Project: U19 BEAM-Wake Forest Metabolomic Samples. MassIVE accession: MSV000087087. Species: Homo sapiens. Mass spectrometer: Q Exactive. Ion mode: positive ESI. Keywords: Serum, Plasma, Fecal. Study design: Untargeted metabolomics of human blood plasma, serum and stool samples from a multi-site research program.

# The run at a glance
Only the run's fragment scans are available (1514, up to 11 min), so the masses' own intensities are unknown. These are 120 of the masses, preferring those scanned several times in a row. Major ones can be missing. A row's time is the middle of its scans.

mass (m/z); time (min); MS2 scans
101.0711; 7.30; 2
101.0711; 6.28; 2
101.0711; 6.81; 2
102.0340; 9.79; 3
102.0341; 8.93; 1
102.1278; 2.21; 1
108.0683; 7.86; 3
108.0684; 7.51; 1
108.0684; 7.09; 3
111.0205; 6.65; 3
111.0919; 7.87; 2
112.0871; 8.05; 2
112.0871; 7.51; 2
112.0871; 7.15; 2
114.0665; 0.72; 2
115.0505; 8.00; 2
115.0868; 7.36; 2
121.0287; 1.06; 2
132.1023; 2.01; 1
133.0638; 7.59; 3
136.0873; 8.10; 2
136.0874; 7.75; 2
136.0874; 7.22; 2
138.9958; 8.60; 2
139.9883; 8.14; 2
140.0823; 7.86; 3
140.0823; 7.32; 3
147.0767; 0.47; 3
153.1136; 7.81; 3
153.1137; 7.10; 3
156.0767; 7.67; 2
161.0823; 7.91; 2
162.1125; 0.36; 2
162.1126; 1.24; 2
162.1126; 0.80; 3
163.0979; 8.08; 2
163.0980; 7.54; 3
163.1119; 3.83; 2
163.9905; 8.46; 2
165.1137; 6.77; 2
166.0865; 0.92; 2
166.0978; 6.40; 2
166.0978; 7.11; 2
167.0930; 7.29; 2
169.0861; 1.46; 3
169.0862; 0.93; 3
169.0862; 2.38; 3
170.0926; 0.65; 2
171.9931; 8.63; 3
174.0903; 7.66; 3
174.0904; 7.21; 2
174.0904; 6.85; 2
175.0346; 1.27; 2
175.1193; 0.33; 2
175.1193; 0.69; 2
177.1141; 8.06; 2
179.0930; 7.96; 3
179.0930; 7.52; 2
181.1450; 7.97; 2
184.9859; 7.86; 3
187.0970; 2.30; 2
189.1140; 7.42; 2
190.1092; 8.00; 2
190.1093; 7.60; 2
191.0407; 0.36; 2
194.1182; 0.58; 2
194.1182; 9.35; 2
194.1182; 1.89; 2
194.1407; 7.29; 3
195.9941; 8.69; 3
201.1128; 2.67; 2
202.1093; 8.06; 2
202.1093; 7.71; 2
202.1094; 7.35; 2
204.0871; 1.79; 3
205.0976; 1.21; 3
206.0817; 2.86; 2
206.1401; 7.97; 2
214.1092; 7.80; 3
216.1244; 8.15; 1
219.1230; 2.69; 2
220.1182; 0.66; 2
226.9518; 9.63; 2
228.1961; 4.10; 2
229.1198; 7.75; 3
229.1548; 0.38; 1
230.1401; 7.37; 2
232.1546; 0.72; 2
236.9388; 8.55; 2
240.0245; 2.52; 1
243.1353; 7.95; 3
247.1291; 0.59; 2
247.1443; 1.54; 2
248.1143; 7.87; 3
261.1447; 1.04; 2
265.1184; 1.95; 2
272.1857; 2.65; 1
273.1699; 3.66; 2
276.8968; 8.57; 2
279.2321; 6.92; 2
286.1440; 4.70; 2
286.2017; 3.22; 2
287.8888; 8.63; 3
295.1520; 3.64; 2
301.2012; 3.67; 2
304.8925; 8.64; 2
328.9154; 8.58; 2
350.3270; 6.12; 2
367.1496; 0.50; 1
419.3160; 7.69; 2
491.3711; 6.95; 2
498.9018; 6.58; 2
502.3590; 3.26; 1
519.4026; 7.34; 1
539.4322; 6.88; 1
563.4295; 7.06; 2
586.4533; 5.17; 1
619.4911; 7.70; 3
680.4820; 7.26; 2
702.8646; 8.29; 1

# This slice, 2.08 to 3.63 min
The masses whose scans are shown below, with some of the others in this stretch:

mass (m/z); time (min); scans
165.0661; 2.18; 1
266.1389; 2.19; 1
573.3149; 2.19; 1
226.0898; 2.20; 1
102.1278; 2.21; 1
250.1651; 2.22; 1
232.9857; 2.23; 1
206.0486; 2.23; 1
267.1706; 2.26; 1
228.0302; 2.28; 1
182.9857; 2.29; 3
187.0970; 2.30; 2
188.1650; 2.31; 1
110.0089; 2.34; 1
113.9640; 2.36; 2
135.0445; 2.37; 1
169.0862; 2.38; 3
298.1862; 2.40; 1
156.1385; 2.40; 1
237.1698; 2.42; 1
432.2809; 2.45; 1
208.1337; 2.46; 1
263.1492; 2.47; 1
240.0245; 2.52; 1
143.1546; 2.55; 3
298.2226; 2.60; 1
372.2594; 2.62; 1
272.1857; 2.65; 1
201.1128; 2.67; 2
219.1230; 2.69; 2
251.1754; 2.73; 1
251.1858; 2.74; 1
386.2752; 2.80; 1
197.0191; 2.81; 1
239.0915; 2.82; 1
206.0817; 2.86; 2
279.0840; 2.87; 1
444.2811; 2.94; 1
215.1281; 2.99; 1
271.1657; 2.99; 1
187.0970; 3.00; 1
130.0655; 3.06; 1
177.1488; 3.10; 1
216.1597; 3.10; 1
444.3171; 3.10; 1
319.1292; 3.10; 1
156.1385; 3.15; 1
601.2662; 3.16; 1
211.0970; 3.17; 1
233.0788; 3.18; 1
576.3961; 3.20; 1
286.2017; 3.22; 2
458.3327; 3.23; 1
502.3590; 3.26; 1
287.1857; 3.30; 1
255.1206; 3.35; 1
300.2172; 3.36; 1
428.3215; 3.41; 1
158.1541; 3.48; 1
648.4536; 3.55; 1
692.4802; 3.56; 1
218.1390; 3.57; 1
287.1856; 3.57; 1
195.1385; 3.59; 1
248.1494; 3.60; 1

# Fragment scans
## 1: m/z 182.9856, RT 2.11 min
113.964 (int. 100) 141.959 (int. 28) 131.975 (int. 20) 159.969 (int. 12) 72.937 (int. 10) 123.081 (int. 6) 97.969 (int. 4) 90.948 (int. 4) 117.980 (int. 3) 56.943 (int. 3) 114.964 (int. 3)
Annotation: Reads as inorganic or metal-containing ion. Confidence 0.80.

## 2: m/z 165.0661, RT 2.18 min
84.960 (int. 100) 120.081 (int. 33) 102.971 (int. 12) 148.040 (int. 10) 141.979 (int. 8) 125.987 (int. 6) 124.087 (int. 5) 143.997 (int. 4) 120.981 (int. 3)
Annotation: Mass differences fit NH3 to 148.040. No formula scored well. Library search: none.

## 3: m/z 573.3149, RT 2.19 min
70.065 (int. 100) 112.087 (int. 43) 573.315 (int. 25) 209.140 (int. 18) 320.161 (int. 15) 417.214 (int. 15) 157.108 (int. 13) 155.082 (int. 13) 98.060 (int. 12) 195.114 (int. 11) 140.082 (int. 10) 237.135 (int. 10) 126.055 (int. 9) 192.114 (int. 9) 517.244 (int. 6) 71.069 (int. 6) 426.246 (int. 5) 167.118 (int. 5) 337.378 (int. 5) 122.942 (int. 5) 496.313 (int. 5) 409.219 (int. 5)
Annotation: Tentatively NC(N)=NCCCC(N)C(=O)N1CCCC1C(=O)N1CCCC1C(=O)NCC(=O)NC(Cc1ccccc1)C(=O)O or a related isomer (C27H40N8O6, [M+H]+). Confidence 0.63.
Peak formulas, by exact mass: m/z 70.065 C4H8N+ | m/z 98.060 C5H8NO+ | m/z 112.087 C5H10N3+ | m/z 126.055 C6H8NO2+ | m/z 140.082 C6H10N3O+ | m/z 155.082 C7H11N2O2+ | m/z 157.108 C6H13N4O+ | m/z 167.118 C9H15N2O+ | m/z 192.114 C10H14N3O+ | m/z 195.114 C10H15N2O2+ | m/z 209.140 C10H17N4O+ | m/z 320.161 C16H22N3O4+ | m/z 409.219 C18H29N6O5+ | m/z 417.214 C21H29N4O5+ | m/z 426.246 C18H32N7O5+ | m/z 573.315 precursor

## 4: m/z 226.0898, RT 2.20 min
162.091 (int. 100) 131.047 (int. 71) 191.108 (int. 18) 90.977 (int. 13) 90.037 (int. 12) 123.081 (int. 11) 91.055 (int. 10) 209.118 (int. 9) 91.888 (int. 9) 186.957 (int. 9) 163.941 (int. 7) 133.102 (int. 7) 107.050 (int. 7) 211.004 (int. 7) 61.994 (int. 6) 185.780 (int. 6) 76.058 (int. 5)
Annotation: Likely formula C11H15NO2S ([M+H]+, ion C11H16NO2S+). Confidence 0.81.
Peak formulas, by exact mass: m/z 90.037 C3H8NS+ | m/z 91.055 C7H7+ | m/z 107.050 C7H7O+ | m/z 123.081 C8H11O+ | m/z 133.102 C10H13+ loss of CH3NO2S | m/z 162.091 C10H12NO+ loss of CH4OS

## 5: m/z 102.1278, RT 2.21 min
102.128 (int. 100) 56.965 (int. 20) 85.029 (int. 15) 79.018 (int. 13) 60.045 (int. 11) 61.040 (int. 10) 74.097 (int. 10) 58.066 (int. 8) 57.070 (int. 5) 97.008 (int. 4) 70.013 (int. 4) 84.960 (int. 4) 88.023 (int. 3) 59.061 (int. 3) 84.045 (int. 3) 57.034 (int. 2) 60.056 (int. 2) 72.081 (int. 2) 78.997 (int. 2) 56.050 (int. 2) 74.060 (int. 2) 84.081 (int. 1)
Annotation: Likely formula C6H15N ([M+H]+, ion C6H16N+).

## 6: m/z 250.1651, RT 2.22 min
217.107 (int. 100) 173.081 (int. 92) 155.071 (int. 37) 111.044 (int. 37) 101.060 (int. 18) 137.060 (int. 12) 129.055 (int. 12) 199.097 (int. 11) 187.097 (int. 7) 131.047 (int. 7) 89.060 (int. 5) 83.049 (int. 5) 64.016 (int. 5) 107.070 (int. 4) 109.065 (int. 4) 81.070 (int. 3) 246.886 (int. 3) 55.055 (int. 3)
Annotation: Tentative composition C11H24NO5+. This ion alone may not settle the call. Confidence 0.85.
Peak formulas, by exact mass: m/z 83.049 C5H7O+ | m/z 89.060 C4H9O2+ | m/z 101.060 C5H9O2+ | m/z 107.070 C4H11O3+ | m/z 109.065 C7H9O+ | m/z 111.044 C6H7O2+ | m/z 129.055 C6H9O3+ | m/z 137.060 C8H9O2+ | m/z 155.071 C8H11O3+ | m/z 173.081 C8H13O4+ | m/z 187.097 C9H15O4+

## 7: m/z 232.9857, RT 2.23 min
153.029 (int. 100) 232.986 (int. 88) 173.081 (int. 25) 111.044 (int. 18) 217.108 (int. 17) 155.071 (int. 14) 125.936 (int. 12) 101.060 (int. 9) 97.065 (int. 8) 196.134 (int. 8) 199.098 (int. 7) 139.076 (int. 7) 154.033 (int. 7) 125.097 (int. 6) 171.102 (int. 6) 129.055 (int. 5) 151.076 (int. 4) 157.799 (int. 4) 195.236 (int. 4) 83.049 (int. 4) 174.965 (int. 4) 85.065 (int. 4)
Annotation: Mass differences fit SO3 to 153.029. No formula scored well. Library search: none.

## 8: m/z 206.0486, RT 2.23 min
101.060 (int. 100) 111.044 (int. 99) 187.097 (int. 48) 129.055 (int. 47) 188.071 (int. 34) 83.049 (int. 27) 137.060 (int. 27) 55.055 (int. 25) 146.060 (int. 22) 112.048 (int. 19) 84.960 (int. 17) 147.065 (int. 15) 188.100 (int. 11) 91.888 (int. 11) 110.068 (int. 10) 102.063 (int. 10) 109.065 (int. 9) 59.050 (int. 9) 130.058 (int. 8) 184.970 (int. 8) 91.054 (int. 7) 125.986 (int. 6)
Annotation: Low-mass fragments fit 147.065 C6H11O4+, 129.055 C6H9O3+, 111.044 C6H7O2+, 109.065 C7H9O+, 101.060 C5H9O2+, 91.054 C7H7+, 83.049 C5H7O+, 59.050 C3H7O+, 55.055 C4H7+. No formula scored well. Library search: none.

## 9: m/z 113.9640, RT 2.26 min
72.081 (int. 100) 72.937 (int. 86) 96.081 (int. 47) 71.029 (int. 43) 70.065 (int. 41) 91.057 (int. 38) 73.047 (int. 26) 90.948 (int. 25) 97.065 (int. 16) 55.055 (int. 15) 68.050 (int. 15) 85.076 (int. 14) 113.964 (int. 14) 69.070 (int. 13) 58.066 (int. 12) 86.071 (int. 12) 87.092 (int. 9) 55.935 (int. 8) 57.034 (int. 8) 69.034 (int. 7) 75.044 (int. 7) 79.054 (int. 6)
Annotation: Probably not a sample metabolite as such: iron adduct ion, FeC2H4NO+. A better scan would help confirm this. Confidence 0.95.

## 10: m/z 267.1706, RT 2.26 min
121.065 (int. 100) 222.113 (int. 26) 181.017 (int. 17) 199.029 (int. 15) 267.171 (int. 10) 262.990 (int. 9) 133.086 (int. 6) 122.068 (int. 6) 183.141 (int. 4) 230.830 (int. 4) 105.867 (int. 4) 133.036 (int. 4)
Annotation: Tentative composition C14H23N2O3+. Confidence 0.70.
Peak formulas, by exact mass: m/z 121.065 C8H9O+ | m/z 222.113 C12H16NO3+ loss of C2H7N | m/z 267.171 precursor

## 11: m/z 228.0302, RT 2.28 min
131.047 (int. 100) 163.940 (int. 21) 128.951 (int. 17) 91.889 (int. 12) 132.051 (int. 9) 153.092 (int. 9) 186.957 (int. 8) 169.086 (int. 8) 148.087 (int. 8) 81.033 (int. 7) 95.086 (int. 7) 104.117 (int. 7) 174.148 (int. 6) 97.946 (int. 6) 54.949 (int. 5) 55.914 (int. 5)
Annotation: No formula scored well. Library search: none.

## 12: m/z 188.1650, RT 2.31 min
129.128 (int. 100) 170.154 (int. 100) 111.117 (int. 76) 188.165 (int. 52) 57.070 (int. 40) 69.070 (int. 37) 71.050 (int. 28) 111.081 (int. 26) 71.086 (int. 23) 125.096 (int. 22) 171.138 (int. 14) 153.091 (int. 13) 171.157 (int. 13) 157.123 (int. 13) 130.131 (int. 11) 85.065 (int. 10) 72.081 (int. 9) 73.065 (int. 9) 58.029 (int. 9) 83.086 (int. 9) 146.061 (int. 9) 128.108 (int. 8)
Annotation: Likely formula C10H21NO2 ([M+H]+, ion C10H22NO2+). Confidence 0.85.
Peak formulas, by exact mass: m/z 57.070 C4H9+ | m/z 58.029 C2H4NO+ | m/z 69.070 C5H9+ | m/z 71.050 C4H7O+ | m/z 71.086 C5H11+ | m/z 72.081 C4H10N+ | m/z 73.065 C4H9O+ | m/z 83.086 C6H11+ | m/z 85.065 C5H9O+ | m/z 111.081 C7H11O+ | m/z 111.117 C8H15+ loss of C2H7NO2 | m/z 125.096 C8H13O+ | m/z 128.108 C7H14NO+ loss of C3H8O | m/z 129.128 C8H17O+ loss of C2H5NO | m/z 157.123 C9H17O2+ loss of CH5N | m/z 170.154 C10H20NO+ loss of H2O | m/z 171.138 C10H19O2+ loss of NH3 | m/z 188.165 precursor

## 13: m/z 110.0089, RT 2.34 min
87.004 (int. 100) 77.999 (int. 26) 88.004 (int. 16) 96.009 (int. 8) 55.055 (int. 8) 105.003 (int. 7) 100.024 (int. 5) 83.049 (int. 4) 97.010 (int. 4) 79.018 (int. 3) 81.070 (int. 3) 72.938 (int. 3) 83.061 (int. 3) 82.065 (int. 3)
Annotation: Probably not a sample metabolite as such: magnesium adduct ion, MgC3H4NO2+. Confidence 0.94.

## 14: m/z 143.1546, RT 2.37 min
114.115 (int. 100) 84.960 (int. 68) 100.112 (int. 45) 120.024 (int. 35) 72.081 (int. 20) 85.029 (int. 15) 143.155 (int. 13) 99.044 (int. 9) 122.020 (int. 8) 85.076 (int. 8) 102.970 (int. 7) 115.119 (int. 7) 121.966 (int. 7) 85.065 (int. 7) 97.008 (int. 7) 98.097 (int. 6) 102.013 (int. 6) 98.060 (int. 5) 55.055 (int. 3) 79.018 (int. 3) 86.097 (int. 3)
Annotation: Likely formula C8H18N2 ([M+H]+, ion C8H19N2+). Confidence 0.84.
Peak formulas, by exact mass: m/z 72.081 C4H10N+ loss of C4H9N | m/z 85.076 C4H9N2+ loss of C4H10 | m/z 98.097 C6H12N+ loss of C2H7N | m/z 100.112 C6H14N+ loss of C2H5N | m/z 143.155 precursor

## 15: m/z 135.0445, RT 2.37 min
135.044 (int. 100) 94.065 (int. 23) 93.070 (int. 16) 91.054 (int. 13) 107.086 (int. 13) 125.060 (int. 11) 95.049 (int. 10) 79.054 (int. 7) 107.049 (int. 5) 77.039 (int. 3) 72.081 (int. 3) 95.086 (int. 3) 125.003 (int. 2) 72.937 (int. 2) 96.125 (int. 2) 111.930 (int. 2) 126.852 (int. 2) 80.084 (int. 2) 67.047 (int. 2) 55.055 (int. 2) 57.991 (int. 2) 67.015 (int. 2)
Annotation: Tentative composition C8H7O2+. This ion alone may not settle the call.

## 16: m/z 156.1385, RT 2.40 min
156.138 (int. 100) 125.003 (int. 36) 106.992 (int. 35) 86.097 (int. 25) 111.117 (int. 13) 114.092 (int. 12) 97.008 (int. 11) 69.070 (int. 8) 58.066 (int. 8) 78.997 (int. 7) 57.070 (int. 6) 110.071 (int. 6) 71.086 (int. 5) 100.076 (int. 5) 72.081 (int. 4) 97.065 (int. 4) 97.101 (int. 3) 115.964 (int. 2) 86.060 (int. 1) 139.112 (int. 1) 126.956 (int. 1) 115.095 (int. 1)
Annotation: Tentative composition C9H18NO+.

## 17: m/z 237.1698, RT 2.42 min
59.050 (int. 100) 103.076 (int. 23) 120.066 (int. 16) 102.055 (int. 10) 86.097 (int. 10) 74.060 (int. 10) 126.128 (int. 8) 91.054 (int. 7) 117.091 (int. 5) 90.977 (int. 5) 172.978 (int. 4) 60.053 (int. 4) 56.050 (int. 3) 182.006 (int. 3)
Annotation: Likely formula C11H24O5 ([M+H]+, ion C11H25O5+). Confidence 0.95.
Ranked candidates for C11H24O5 [M+H]+: COCCOCCCOCCOCCOC (in silico), p=0.09 | 1-[1-[2-(2-methoxyethoxy)ethoxy]propan-2-yloxy]propan-2-ol, COCCOCCOCC(C)OCC(C)O, p=0.06 | COCCOCCOCC(C)OCCOC (in silico), p=0.05 | 2-[2-[2-(2-methoxyethoxy)ethoxy]propoxy]propan-1-ol, COCCOCCOC(C)COC(C)CO, p=0.04 | something else, p=0.76
Peak formulas, by exact mass: m/z 59.050 C3H7O+ | m/z 91.054 C7H7+ | m/z 103.076 C5H11O2+ | m/z 117.091 C6H13O2+

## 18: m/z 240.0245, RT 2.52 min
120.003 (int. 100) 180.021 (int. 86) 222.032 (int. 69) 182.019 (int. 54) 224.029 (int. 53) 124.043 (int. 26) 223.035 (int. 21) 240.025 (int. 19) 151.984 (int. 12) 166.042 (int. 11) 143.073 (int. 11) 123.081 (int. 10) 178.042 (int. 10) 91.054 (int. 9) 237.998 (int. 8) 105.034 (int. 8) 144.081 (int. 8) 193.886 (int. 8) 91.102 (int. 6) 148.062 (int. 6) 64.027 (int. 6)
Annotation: No formula scored well. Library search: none.

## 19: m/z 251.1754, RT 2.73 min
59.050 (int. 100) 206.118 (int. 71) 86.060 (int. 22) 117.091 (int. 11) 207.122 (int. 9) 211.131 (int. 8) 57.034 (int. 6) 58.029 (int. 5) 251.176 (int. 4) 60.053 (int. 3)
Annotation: Best structure, with high confidence: rivastigmine, CCN(C)C(=O)Oc1cccc(C(C)N(C)C)c1 (C14H22N2O2, [M+H]+). Confidence 0.97. Likely class: Benzene and substituted derivatives.
Ranked candidates for C14H22N2O2 [M+H]+: rivastigmine, CCN(C)C(=O)Oc1cccc(C(C)N(C)C)c1, p=0.97 | something else, p=0.03
Peak formulas, by exact mass: m/z 57.034 C3H5O+ | m/z 58.029 C2H4NO+ | m/z 59.050 C3H7O+ | m/z 86.060 C4H8NO+ (*C(=O)N(C)CC) | m/z 117.091 C6H13O2+ | m/z 206.118 C12H16NO2+ loss of C2H7N | m/z 251.176 precursor

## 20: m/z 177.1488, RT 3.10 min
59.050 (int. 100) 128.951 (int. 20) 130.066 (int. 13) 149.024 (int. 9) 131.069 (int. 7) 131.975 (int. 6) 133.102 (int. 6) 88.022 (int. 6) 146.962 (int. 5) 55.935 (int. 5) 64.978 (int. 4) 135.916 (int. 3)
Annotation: Tentative composition C9H21O3+. Confidence 0.85. Likely class: Organooxygen compounds.
Peak formulas, by exact mass: m/z 59.050 C3H7O+

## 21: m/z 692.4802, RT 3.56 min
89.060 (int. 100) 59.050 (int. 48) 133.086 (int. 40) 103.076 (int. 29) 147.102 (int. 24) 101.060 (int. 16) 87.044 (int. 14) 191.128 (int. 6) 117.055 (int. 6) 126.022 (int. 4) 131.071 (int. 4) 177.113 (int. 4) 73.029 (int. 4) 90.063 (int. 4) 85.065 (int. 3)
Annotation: Likely formula C32H66O14 ([M+NH4]+, ion C32H70NO14+). Confidence 0.73.
Peak formulas, by exact mass: m/z 59.050 C3H7O+ | m/z 73.029 C3H5O2+ | m/z 87.044 C4H7O2+ | m/z 89.060 C4H9O2+ | m/z 101.060 C5H9O2+ | m/z 103.076 C5H11O2+ | m/z 117.055 C5H9O3+ | m/z 131.071 C6H11O3+ | m/z 133.086 C6H13O3+ | m/z 147.102 C7H15O3+ | m/z 177.113 C8H17O4+ | m/z 191.128 C9H19O4+

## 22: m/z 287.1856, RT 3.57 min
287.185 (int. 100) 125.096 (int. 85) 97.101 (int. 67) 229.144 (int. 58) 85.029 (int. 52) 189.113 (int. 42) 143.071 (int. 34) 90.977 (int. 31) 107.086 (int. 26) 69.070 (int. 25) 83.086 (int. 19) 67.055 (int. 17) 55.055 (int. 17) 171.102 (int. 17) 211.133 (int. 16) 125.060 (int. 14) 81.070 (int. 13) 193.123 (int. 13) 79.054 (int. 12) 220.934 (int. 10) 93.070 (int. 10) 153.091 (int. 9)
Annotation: Tentative composition C15H27O5+. Confidence 0.76.
Peak formulas, by exact mass: m/z 55.055 C4H7+ | m/z 67.055 C5H7+ | m/z 69.070 C5H9+ | m/z 79.054 C6H7+ | m/z 81.070 C6H9+ | m/z 83.086 C6H11+ | m/z 85.029 C4H5O2+ | m/z 93.070 C7H9+ | m/z 97.101 C7H13+ | m/z 107.086 C8H11+ | m/z 125.060 C7H9O2+ | m/z 125.096 C8H13O+ | m/z 143.071 C7H11O3+ | m/z 153.091 C9H13O2+ | m/z 171.102 C9H15O3+ | m/z 189.113 C9H17O4+ loss of C6H10O | m/z 193.123 C12H17O2+ | m/z 211.133 C12H19O3+ loss of C3H8O2 | m/z 229.144 C12H21O4+ loss of C3H6O | m/z 287.185 precursor

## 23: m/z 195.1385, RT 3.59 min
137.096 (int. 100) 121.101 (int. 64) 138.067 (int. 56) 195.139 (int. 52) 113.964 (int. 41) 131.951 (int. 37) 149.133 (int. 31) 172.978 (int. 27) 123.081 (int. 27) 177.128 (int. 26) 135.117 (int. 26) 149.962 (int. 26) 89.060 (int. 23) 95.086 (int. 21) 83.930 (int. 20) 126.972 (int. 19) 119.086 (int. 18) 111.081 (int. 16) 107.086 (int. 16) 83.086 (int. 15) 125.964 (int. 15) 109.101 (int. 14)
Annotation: Likely formula C12H18O2 ([M+H]+, ion C12H19O2+). Confidence 0.81.
Peak formulas, by exact mass: m/z 83.086 C6H11+ | m/z 95.086 C7H11+ | m/z 107.086 C8H11+ loss of C4H8O2 | m/z 109.101 C8H13+ loss of C4H6O2 | m/z 111.081 C7H11O+ loss of C5H8O | m/z 119.086 C9H11+ loss of C3H8O2 | m/z 121.101 C9H13+ loss of C3H6O2 | m/z 123.081 C8H11O+ loss of C4H8O | m/z 135.117 C10H15+ loss of C2H4O2 | m/z 137.096 C9H13O+ loss of C3H6O | m/z 149.133 C11H17+ loss of CH2O2 | m/z 177.128 C12H17O+ loss of H2O | m/z 195.139 precursor

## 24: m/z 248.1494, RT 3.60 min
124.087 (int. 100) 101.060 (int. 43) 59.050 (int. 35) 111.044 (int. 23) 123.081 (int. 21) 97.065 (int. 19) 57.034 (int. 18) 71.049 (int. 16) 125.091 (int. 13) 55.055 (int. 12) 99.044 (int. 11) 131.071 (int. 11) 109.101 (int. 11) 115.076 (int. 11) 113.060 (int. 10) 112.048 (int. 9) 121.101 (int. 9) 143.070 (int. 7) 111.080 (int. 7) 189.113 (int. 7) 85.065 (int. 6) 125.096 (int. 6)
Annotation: Tentative composition C11H22NO5+. A better scan would help confirm this. Confidence 0.73.
Peak formulas, by exact mass: m/z 55.055 C4H7+ | m/z 57.034 C3H5O+ | m/z 59.050 C3H7O+ | m/z 71.049 C4H7O+ | m/z 85.065 C5H9O+ | m/z 97.065 C6H9O+ | m/z 99.044 C5H7O2+ | m/z 101.060 C5H9O2+ | m/z 109.101 C8H13+ | m/z 111.044 C6H7O2+ | m/z 111.080 C7H11O+ | m/z 113.060 C6H9O2+ | m/z 115.076 C6H11O2+ | m/z 121.101 C9H13+ | m/z 123.081 C8H11O+ | m/z 125.096 C8H13O+ | m/z 131.071 C6H11O3+ | m/z 143.070 C7H11O3+ | m/z 189.113 C9H17O4+ loss of C2H5NO

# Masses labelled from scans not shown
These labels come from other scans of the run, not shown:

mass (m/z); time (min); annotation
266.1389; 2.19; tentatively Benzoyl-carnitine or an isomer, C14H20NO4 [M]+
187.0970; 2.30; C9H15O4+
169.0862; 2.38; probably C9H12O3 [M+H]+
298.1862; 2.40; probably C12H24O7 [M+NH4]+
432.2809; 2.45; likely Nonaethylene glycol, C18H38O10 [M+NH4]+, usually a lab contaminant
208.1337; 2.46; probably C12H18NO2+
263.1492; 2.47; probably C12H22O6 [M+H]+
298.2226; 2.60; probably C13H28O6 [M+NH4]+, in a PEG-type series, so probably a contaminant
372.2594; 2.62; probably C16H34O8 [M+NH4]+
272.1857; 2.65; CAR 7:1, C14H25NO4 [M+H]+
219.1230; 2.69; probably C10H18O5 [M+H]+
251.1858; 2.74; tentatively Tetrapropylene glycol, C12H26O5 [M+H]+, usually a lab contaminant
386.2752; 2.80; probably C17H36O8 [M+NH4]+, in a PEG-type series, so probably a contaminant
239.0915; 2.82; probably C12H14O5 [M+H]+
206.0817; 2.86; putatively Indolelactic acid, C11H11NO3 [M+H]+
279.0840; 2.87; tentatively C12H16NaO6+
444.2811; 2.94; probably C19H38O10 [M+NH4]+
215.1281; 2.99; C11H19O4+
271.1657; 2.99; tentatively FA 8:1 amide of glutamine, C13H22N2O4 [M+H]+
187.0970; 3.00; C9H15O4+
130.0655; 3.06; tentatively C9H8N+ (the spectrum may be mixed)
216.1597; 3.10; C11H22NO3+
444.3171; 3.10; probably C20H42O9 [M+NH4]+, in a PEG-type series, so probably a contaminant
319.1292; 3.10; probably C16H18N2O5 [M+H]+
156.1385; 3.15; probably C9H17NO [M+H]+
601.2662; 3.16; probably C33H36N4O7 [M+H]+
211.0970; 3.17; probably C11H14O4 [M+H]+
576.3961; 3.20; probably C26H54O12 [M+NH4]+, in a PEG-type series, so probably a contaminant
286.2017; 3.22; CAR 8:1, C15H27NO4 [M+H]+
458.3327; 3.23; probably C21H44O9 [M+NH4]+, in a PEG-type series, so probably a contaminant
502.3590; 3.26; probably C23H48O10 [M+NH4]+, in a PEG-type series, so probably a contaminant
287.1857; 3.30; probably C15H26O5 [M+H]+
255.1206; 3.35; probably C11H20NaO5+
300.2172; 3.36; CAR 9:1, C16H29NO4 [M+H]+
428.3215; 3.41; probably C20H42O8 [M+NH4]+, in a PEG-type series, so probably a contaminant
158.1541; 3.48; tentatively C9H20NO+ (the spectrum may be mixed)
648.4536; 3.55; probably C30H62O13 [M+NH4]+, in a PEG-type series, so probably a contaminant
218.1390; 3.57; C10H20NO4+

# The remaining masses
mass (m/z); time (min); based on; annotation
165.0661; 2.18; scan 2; unknown
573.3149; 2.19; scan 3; tentatively NC(N)=NCCCC(N)C(=O)N1CCCC1C(=O)N1CCCC1C(=O)NCC(=O)NC(Cc1ccccc1)C(=O)O or an isomer, C27H40N8O6 [M+H]+
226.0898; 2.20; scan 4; probably C11H15NO2S [M+H]+
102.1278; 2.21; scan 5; probably C6H15N [M+H]+
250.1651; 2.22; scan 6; tentatively C11H24NO5+
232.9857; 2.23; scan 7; unknown
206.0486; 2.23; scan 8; unknown
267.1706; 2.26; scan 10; tentatively C14H23N2O3+
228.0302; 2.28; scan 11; unknown
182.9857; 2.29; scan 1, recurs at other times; probably an inorganic or metal-containing ion (perhaps background, or a peak's tail)
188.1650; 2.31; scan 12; probably C10H21NO2 [M+H]+
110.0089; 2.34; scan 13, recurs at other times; probably a magnesium adduct ion (perhaps background, or a peak's tail)
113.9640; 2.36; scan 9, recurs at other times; probably an iron adduct ion (perhaps background, or a peak's tail)
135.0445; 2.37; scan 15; tentatively C8H7O2+
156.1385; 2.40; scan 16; tentatively C9H18NO+
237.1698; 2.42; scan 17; probably C11H24O5 [M+H]+
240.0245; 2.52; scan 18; unknown
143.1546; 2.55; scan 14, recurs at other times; probably C8H18N2 [M+H]+ (perhaps background, or a peak's tail)
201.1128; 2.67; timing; probably [M+H-H2O]+ of the molecule that gives 219.1230 (C10H18O5)
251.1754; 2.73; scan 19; rivastigmine, C14H22N2O2 [M+H]+
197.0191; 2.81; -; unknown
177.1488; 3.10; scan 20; tentatively C9H21O3+
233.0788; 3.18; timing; probably [M+Na]+ of the molecule that gives 211.0970 (C11H14O4)
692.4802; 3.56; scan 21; probably C32H66O14 [M+NH4]+, in a PEG-type series, so probably a contaminant
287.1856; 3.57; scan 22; tentatively C15H27O5+
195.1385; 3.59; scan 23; probably C12H18O2 [M+H]+
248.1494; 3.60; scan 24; tentatively C11H22NO5+

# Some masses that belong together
- At 2.69 min, 2 masses probably come from one molecule, C10H18O5: 219.1230 [M+H]+ and 201.1128 [M+H-H2O]+.
- At 3.17 min, 2 masses probably come from one molecule, C11H14O4: 211.0970 [M+H]+ and 233.0788 [M+Na]+.